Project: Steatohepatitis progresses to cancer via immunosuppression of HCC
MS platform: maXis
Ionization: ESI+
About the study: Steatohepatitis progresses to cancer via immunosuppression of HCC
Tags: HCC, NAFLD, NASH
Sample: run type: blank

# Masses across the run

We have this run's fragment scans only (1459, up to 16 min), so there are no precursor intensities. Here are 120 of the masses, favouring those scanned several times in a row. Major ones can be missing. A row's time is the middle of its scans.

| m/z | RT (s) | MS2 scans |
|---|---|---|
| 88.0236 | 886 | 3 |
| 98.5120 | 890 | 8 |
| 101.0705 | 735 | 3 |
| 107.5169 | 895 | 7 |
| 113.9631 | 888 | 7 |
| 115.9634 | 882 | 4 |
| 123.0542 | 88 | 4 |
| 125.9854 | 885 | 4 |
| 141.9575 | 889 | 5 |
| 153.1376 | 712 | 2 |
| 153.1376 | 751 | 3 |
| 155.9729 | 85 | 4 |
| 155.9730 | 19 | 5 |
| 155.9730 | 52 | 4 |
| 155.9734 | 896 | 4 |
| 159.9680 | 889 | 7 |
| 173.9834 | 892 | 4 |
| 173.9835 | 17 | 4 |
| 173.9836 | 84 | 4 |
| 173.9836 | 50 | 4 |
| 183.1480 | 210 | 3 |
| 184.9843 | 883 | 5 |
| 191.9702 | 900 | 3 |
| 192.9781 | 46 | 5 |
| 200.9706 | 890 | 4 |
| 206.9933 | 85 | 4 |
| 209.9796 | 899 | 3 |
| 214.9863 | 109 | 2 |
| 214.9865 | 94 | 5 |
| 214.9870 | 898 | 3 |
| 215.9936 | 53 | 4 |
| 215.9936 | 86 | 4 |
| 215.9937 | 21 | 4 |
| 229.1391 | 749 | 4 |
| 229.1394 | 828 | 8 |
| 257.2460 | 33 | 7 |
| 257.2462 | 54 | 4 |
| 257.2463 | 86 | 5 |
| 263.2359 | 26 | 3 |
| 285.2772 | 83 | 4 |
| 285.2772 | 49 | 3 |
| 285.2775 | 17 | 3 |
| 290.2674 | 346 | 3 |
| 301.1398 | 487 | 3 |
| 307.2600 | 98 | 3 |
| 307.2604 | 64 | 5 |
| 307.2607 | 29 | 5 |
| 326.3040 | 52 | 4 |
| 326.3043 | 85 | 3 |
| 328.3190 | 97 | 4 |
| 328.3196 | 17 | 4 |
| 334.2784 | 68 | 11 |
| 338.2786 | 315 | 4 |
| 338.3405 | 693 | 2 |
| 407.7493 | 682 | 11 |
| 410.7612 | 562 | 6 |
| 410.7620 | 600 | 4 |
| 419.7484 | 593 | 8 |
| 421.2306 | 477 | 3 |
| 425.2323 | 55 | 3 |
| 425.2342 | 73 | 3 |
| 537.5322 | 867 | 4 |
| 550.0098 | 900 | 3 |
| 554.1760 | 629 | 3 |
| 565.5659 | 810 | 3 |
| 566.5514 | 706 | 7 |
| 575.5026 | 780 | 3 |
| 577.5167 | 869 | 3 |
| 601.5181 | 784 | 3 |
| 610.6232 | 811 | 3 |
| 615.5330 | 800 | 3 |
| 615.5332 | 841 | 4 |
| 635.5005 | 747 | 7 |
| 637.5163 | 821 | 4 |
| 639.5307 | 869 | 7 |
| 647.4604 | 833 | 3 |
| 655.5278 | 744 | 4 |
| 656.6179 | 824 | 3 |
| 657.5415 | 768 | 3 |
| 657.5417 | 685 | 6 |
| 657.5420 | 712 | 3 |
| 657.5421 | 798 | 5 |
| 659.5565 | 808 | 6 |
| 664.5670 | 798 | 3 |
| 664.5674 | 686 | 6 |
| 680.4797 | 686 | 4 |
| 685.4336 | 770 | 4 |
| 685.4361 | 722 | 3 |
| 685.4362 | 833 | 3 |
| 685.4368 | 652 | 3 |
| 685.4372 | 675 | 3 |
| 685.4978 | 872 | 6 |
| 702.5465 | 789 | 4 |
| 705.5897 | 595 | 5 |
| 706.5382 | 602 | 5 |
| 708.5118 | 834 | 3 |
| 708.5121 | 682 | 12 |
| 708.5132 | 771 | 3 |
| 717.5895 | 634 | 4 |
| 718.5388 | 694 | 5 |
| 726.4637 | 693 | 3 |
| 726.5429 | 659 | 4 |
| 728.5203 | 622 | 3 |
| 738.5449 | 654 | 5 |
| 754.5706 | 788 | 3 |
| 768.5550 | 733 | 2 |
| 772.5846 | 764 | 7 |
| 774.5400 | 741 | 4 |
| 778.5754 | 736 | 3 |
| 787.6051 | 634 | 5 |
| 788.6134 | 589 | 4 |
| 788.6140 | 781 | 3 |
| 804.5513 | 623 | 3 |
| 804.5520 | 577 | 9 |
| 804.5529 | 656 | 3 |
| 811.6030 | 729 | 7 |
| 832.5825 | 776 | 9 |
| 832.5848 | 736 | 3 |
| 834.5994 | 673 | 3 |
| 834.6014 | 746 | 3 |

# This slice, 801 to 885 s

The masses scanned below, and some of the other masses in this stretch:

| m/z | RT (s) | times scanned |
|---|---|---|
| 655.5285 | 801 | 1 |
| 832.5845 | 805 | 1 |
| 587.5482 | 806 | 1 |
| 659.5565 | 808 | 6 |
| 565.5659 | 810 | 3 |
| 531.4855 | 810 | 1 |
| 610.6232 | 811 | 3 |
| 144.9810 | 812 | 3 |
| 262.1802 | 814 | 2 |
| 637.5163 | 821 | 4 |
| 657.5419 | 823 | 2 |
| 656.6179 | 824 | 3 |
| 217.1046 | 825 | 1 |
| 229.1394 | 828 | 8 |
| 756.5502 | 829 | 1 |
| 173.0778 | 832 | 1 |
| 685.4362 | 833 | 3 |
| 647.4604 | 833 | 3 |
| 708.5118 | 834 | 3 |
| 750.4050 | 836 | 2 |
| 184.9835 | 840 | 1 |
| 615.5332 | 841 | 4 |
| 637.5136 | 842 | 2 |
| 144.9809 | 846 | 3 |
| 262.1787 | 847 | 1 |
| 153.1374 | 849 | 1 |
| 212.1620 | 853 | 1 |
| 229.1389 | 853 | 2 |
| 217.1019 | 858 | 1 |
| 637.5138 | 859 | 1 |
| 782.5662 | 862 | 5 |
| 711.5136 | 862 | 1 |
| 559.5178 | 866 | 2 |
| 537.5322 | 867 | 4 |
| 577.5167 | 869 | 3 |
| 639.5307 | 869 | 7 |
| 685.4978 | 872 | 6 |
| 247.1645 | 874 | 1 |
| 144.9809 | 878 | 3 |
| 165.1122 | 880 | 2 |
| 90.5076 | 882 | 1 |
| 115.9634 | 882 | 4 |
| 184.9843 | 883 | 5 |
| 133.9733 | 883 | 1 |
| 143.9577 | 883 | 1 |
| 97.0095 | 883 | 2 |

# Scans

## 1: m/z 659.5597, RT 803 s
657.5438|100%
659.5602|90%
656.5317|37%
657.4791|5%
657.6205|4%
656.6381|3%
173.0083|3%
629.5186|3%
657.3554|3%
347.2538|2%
Best ion formula, uncertain: C42H75O5+.

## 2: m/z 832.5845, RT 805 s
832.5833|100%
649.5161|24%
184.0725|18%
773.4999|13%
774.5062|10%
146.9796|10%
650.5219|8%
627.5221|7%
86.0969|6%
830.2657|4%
Best ion formula, uncertain: C46H84NNaO8P+. Likely class: Glycerophospholipids.
Peaks: 86.0969: C5H12N+; 774.5062: C42H74NNaO8P+ (C4H10 lost); 832.5833: C46H84NNaO8P+ (precursor)

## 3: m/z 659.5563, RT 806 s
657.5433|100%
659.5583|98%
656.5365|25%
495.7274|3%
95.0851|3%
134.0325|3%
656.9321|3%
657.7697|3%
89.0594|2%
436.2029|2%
Best ion formula, uncertain: C42H75O5+. A better scan would help confirm this.

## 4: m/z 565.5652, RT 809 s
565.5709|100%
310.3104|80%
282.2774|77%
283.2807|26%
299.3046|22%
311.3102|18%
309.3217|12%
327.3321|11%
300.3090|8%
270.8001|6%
Tentatively N-[2-(hexadecanoylamino)ethyl]octadecanamide, CCCCCCCCCCCCCCCCCC(=O)NCCNC(=O)CCCCCCCCCCCCCCC or a related isomer (C36H72N2O2, [M+H]+). A better scan would help confirm this.
Peaks: 282.2774: C18H36NO+; 299.3046: C18H39N2O+; 310.3104: C20H40NO+; 565.5709: C36H73N2O2+ (precursor)

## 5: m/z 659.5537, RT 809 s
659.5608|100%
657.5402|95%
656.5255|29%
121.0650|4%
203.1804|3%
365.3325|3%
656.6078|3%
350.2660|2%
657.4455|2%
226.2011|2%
Best ion formula, uncertain: C42H75O5+. A better scan would help confirm this.

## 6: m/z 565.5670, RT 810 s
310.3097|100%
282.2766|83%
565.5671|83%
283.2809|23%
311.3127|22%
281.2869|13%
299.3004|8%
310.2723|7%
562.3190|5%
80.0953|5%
[M+H]+ of C36H72N2O2; probably N-[2-(hexadecanoylamino)ethyl]octadecanamide, CCCCCCCCCCCCCCCCCC(=O)NCCNC(=O)CCCCCCCCCCCCCCC or a near isomer. Likely class: Fatty Acyls. A better scan would help confirm this.
Peaks: 282.2766: C18H36NO+; 310.2723: C19H36NO2+; 310.3097: C20H40NO+; 565.5671: C36H73N2O2+ (precursor)

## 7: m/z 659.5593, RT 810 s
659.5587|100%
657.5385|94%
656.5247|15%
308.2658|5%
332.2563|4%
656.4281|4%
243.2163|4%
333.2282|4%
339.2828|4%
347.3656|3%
Best ion formula, uncertain: C42H75O5+.

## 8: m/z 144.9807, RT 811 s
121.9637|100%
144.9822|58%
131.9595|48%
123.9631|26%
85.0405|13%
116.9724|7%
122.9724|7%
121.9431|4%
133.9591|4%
Reads as inorganic or metal-containing ion.

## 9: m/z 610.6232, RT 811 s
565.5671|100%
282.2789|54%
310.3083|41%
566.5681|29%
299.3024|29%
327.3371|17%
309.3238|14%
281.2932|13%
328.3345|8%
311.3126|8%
Neutral losses: C2H7N to 565.5671. Tentative formulas, best first: C38H80N3O2+ 0.36.

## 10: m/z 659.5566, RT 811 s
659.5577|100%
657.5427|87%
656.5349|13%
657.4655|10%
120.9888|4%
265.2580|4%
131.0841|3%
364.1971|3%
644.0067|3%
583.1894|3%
Reads as inorganic or metal-containing ion.

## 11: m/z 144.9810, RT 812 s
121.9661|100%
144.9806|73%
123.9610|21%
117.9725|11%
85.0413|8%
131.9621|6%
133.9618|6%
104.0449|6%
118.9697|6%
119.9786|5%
Reads as inorganic or metal-containing ion.

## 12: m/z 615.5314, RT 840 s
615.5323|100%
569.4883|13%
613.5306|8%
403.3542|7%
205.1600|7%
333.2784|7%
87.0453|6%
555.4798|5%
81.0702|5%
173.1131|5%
Best ion formula, uncertain: C40H71O4+. A better scan would help confirm this.

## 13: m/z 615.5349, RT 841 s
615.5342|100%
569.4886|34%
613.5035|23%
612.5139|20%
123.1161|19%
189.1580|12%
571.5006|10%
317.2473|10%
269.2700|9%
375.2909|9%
Best ion formula, uncertain: C40H71O4+. A better scan would help confirm this.

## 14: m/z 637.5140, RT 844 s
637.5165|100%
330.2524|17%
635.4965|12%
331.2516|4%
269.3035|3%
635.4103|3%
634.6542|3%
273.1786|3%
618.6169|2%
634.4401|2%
Best ion formula, uncertain: C40H70NaO4+. This ion alone may not settle the call.

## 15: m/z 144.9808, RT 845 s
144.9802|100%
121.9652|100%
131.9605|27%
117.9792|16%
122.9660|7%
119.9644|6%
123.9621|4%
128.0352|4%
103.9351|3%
Reads as inorganic or metal-containing ion. A better scan would help confirm this.

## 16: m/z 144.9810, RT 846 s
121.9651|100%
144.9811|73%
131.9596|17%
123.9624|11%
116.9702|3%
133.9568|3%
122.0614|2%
Reads as inorganic or metal-containing ion. A better scan would help confirm this.

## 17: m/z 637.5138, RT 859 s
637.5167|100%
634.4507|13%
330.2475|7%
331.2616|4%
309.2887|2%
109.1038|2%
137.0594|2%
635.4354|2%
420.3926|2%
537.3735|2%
Best ion formula, uncertain: C40H70NaO4+. This ion alone may not settle the call.

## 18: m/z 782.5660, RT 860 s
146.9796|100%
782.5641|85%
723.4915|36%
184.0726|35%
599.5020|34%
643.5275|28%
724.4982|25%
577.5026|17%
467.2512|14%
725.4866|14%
Best ion formula, uncertain: C42H82NNaO8P+. Likely class: Glycerophospholipids.
Peaks: 467.2512: C23H41NaO6P+; 723.4915: C39H73NaO8P+ (C3H9N lost); 782.5641: C42H82NNaO8P+ (precursor)

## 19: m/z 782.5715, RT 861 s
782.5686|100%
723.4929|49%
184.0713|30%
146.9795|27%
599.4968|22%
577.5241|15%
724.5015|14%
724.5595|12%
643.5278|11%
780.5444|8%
A weak lead: PC O-34:2;O, C42H82NO8P, [M+Na]+.
Peaks: 577.5241: C37H69O4+; 723.4929: C39H73NaO8P+ (C3H9N lost); 782.5686: C42H82NNaO8P+ (precursor)

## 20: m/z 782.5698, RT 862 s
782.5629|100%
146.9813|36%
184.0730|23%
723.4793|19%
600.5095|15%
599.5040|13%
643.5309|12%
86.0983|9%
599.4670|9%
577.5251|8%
Likely the lipid PC 34:1 (C42H82NO8P, [M+Na]+). This ion alone may not settle the call.
Peaks: 146.9813: C2H5NaO4P+; 782.5629: C42H82NNaO8P+ (precursor)

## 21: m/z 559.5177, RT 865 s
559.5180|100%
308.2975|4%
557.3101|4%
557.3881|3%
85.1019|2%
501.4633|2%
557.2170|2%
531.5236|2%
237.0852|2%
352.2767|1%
The ion is C34H68N2NaO2+. This ion alone may not settle the call.

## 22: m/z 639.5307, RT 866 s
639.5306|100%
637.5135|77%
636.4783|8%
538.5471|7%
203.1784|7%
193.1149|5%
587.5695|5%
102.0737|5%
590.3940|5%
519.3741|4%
Best ion formula, uncertain: C40H72NaO4+. This ion alone may not settle the call.

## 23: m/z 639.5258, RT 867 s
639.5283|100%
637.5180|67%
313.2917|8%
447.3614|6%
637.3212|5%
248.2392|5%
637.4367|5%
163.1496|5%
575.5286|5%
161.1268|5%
Best ion formula, uncertain: C40H72NaO4+. This ion alone may not settle the call.

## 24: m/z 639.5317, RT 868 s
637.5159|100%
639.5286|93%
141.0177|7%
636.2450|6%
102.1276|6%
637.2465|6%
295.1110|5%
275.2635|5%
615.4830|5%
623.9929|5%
Best ion formula, uncertain: C40H72NaO4+. This ion alone may not settle the call.

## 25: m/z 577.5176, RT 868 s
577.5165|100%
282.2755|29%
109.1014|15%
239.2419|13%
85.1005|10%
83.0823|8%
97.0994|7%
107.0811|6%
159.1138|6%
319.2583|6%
Best ion formula, uncertain: C37H69O4+.

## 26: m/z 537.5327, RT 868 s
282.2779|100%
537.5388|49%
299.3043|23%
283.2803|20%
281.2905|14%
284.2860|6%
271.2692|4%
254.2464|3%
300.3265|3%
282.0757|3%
Tentatively N-[2-(hexadecanoylamino)ethyl]hexadecanamide, CCCCCCCCCCCCCCCC(=O)NCCNC(=O)CCCCCCCCCCCCCCC or a related isomer (C34H68N2O2, [M+H]+). Likely class: Fatty Acyls. A better scan would help confirm this.
Peaks: 282.2779: C18H36NO+; 299.3043: C18H39N2O+; 537.5388: C34H69N2O2+ (precursor)

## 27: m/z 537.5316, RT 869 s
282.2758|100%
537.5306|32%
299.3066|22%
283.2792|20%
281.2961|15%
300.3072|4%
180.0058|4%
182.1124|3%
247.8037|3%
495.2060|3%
Tentatively N-[2-(hexadecanoylamino)ethyl]hexadecanamide, CCCCCCCCCCCCCCCC(=O)NCCNC(=O)CCCCCCCCCCCCCCC or a related isomer (C34H68N2O2, [M+H]+). Likely class: Fatty Acyls. A better scan would help confirm this.
Peaks: 281.2961: C18H37N2+; 282.2758: C18H36NO+; 299.3066: C18H39N2O+; 537.5306: C34H69N2O2+ (precursor)

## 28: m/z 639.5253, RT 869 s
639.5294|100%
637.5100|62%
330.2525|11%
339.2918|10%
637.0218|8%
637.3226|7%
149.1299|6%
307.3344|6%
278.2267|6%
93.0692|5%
No confident match or formula.

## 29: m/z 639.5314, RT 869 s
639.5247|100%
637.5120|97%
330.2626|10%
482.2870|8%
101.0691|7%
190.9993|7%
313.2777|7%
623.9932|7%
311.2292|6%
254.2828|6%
Best ion formula, uncertain: C40H72NaO4+. This ion alone may not settle the call.

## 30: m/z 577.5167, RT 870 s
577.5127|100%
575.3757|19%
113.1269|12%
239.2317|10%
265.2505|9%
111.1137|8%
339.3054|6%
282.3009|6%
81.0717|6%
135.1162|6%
Best ion formula, uncertain: C37H69O4+. A better scan would help confirm this.

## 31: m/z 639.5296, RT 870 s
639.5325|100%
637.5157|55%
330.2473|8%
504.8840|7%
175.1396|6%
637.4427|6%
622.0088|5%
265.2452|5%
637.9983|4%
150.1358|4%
Best ion formula, uncertain: C40H72NaO4+. This ion alone may not settle the call.

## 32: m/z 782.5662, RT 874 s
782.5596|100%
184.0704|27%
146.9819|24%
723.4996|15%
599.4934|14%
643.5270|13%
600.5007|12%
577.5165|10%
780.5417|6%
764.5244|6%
Best ion formula, uncertain: C42H82NNaO8P+. Likely class: Glycerophospholipids.
Peaks: 146.9819: C2H5NaO4P+; 723.4996: C39H73NaO8P+ (C3H9N lost); 782.5596: C42H82NNaO8P+ (precursor)

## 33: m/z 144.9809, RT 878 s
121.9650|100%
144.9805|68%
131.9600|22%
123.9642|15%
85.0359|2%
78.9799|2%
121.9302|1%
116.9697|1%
Reads as inorganic or metal-containing ion.

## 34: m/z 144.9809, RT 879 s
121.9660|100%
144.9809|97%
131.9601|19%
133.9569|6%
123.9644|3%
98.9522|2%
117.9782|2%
Reads as inorganic or metal-containing ion. A better scan would help confirm this.

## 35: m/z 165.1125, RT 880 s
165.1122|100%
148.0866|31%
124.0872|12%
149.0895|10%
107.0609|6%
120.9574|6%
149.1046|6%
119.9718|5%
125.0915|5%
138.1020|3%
Best ion formula, uncertain: C8H13N4+.
Peaks: 107.0609: C6H7N2+ (C2H6N2 lost); 124.0872: C6H10N3+ (C2H3N lost); 138.1020: C7H12N3+ (HCN lost); 148.0866: C8H10N3+ (NH3 lost); 165.1122: C8H13N4+ (precursor)

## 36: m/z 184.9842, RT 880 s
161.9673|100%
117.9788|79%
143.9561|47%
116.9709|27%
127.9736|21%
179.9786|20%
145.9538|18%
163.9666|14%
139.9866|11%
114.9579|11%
Reads as inorganic or metal-containing ion.

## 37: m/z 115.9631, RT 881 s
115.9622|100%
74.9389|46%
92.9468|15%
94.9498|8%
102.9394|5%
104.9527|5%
Reads as inorganic or metal-containing ion. A better scan would help confirm this.

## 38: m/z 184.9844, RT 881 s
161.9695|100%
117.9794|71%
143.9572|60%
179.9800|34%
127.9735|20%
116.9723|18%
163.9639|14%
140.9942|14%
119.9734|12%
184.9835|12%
Reads as inorganic or metal-containing ion.

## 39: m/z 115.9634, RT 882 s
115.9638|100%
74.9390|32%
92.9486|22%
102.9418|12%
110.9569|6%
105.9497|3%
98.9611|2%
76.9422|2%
Reads as inorganic or metal-containing ion. A better scan would help confirm this.

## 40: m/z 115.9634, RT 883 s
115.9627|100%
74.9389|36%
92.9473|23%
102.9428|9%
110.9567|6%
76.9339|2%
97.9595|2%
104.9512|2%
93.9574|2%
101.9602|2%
Reads as inorganic or metal-containing ion.

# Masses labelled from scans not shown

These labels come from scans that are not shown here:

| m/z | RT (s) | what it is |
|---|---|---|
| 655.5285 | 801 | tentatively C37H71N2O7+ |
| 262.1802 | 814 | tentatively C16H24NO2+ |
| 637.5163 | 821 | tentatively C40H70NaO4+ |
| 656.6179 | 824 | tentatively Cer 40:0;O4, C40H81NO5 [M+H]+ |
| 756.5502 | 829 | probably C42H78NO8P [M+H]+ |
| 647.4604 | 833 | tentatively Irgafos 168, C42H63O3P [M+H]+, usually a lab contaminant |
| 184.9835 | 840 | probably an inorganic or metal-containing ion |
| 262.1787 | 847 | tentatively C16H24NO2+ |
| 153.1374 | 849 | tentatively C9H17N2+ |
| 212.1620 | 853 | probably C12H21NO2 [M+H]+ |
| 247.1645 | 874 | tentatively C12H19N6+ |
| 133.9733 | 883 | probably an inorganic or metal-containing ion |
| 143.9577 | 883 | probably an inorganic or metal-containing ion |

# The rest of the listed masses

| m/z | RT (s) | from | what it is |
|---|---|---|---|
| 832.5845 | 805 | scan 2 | tentatively C46H84NNaO8P+ |
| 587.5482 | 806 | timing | probably [M+Na]+ of the molecule that gives 565.5659 (likely N-[2-(hexadecanoylamino)ethyl]octadecanamide or an isomer), usually a lab contaminant |
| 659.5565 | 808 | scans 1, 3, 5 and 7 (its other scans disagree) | tentatively C42H75O5+ |
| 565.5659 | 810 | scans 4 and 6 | likely N-[2-(hexadecanoylamino)ethyl]octadecanamide or an isomer, C36H72N2O2 [M+H]+, usually a lab contaminant |
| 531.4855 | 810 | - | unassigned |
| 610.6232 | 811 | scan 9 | unassigned |
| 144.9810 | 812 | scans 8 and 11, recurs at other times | probably an inorganic or metal-containing ion (perhaps background, or a peak's tail) |
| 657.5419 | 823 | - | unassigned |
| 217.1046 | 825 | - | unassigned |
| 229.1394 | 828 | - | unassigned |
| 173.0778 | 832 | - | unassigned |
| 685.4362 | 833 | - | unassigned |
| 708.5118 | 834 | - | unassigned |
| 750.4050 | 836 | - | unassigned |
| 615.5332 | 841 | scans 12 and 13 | tentatively C40H71O4+ |
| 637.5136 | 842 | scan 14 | tentatively C40H70NaO4+ |
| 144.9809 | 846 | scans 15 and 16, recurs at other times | probably an inorganic or metal-containing ion (perhaps background, or a peak's tail) |
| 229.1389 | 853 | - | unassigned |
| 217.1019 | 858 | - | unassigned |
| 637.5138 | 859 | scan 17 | tentatively C40H70NaO4+ |
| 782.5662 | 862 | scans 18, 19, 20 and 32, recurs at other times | likely PC 34:1, C42H82NO8P [M+Na]+ (perhaps background, or a peak's tail) |
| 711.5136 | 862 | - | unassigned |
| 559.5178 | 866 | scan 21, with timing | probably [M+Na]+ of the molecule that gives 537.5322 (tentatively N-[2-(hexadecanoylamino)ethyl]hexadecanamide or an isomer), usually a lab contaminant |
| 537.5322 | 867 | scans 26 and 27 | tentatively N-[2-(hexadecanoylamino)ethyl]hexadecanamide or an isomer, C34H68N2O2 [M+H]+, usually a lab contaminant |
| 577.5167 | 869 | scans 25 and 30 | tentatively C37H69O4+ |
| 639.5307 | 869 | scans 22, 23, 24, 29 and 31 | tentatively C40H72NaO4+ |
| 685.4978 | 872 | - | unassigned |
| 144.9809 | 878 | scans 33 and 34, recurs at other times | probably an inorganic or metal-containing ion (perhaps background, or a peak's tail) |
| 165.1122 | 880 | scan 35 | tentatively C8H13N4+ |
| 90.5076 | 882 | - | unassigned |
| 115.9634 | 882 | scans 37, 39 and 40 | probably an inorganic or metal-containing ion |
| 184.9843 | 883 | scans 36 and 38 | probably an inorganic or metal-containing ion |
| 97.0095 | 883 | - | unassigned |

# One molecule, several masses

- At 810 s, 2 masses probably come from one molecule, likely N-[2-(hexadecanoylamino)ethyl]octadecanamide or an isomer (C36H72N2O2), usually a lab contaminant: 565.5659 [M+H]+ and 587.5482 [M+Na]+.
- At 867 s, 2 masses probably come from one molecule, tentatively N-[2-(hexadecanoylamino)ethyl]hexadecanamide or an isomer (C34H68N2O2), usually a lab contaminant: 537.5322 [M+H]+ and 559.5178 [M+Na]+.